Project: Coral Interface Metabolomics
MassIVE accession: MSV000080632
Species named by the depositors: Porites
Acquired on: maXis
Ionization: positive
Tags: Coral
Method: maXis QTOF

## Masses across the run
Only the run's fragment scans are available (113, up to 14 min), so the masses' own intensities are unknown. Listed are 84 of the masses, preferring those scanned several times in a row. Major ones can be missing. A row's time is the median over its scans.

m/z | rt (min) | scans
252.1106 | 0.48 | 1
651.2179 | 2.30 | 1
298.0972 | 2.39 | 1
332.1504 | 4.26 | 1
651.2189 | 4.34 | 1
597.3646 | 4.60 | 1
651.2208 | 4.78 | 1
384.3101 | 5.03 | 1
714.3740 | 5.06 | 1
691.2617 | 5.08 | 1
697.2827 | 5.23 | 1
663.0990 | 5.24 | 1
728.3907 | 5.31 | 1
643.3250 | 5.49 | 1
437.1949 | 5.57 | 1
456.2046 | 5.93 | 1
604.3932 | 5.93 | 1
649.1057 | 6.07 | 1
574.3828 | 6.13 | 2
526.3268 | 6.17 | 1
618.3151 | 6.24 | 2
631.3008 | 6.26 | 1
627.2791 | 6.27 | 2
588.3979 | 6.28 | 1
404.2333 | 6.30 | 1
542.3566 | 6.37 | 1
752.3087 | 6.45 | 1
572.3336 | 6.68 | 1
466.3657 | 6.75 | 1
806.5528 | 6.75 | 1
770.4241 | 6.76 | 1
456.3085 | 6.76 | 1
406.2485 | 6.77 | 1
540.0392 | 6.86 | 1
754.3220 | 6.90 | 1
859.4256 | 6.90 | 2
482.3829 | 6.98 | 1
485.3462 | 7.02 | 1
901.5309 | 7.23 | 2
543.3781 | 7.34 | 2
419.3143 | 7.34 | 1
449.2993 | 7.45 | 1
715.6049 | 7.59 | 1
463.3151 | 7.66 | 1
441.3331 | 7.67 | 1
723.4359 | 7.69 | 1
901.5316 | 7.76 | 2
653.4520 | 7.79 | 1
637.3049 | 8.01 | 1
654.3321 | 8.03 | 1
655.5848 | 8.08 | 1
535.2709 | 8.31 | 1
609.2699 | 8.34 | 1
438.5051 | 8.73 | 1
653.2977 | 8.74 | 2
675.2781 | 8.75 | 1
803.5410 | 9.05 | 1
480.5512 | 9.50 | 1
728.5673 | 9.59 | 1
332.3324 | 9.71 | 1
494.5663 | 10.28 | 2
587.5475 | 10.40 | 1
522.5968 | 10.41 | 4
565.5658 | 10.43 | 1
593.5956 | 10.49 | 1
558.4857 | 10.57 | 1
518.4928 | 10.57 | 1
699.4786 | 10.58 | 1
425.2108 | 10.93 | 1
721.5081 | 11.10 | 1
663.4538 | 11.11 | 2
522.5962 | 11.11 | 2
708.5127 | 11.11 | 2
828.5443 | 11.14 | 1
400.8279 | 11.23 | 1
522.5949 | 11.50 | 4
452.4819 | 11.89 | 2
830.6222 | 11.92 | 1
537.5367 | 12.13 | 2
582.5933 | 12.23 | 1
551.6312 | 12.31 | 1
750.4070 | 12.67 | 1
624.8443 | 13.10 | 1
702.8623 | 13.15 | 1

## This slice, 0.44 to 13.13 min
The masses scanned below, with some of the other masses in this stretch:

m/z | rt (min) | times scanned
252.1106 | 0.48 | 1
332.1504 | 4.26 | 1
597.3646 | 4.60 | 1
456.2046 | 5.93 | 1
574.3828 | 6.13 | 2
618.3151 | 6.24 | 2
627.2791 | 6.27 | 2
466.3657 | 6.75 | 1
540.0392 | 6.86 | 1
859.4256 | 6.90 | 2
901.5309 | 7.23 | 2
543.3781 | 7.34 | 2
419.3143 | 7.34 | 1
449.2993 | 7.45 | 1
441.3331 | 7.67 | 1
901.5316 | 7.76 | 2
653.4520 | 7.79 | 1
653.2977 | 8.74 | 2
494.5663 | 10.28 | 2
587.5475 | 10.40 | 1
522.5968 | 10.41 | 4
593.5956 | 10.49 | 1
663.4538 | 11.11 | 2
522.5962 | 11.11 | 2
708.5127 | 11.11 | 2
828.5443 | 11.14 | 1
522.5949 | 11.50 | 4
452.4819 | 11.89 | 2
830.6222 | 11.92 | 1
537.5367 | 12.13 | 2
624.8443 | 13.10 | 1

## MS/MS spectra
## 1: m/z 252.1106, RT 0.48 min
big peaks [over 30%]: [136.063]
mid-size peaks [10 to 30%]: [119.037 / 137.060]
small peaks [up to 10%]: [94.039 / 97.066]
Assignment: By mass alone: 97.066 C6H9O+. Ranked ion formulas (unconfirmed): C8H19N3O4P+, score 0.48.

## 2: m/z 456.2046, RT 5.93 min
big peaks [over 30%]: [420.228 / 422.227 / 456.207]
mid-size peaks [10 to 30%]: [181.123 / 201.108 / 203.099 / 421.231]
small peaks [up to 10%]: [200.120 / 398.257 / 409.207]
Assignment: Tentative composition C25H31ClN3O3+.
Peak formulas, by exact mass: 456.207 C25H31ClN3O3+ (precursor) | 420.228 C25H30N3O3+ | 200.120 C11H19ClN+ | 181.123 C11H17O2+

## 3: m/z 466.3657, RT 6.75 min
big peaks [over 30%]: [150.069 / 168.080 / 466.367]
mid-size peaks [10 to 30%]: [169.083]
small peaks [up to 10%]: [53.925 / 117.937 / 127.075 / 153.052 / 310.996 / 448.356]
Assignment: No annotation.

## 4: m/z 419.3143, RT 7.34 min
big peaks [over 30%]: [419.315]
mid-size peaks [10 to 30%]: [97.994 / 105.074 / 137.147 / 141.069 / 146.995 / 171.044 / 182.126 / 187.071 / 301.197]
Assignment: Tentative composition C26H43O4+.

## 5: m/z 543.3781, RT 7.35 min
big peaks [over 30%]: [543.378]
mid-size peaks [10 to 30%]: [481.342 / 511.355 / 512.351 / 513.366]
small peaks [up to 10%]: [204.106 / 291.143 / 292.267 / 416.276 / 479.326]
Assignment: Tentative composition C32H51N2O5+.

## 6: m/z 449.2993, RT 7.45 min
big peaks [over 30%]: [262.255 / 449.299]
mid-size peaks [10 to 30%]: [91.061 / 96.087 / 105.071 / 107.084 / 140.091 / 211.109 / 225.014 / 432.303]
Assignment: No annotation.

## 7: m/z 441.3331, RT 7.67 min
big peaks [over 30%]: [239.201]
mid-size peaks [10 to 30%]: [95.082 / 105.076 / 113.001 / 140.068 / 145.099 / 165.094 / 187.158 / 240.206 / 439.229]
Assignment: No confident match or formula.

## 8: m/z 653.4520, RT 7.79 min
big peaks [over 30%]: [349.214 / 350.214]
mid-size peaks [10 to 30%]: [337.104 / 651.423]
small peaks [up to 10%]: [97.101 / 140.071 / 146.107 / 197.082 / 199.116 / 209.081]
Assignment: By mass alone: 140.071 C7H10NO2+, 97.101 C7H13+.

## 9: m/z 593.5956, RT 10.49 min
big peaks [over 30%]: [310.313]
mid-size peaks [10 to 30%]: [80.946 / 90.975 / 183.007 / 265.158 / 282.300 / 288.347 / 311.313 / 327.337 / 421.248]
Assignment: Tentative composition C38H77N2O2+. Much of the strong signal is not assigned to this ion.

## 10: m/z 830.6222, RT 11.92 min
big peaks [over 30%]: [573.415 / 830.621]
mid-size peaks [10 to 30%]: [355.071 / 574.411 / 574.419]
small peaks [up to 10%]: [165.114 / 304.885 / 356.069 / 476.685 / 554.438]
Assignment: Unassigned.

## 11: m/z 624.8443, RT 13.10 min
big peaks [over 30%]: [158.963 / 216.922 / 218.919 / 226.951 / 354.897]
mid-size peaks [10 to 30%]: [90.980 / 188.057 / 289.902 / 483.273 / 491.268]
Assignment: Reads as inorganic or metal-containing ion.

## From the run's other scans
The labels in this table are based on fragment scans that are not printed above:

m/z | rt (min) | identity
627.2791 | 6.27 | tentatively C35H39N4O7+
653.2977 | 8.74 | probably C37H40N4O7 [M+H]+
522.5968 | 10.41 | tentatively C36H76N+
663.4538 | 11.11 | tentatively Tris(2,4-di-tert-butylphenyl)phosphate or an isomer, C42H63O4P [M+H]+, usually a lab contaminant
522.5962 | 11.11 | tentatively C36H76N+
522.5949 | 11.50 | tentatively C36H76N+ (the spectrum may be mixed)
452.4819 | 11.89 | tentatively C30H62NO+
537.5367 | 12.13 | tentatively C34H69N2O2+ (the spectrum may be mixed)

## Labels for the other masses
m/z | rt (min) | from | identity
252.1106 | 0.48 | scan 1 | no label
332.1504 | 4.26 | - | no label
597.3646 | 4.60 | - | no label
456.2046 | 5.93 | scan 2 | tentatively C25H31ClN3O3+
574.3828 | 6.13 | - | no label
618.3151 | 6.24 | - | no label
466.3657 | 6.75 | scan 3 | no label
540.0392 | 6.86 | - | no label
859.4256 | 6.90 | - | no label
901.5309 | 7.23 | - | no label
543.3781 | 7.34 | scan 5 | tentatively C32H51N2O5+
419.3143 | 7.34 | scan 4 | tentatively C26H43O4+
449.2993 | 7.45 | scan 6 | no label
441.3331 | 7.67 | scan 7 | no label
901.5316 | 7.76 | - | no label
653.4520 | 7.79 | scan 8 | no label
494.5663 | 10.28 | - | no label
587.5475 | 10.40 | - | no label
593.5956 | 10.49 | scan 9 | tentatively C38H77N2O2+ (the spectrum may be mixed)
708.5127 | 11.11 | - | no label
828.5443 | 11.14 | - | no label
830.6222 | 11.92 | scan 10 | no label
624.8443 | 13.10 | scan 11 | probably an inorganic or metal-containing ion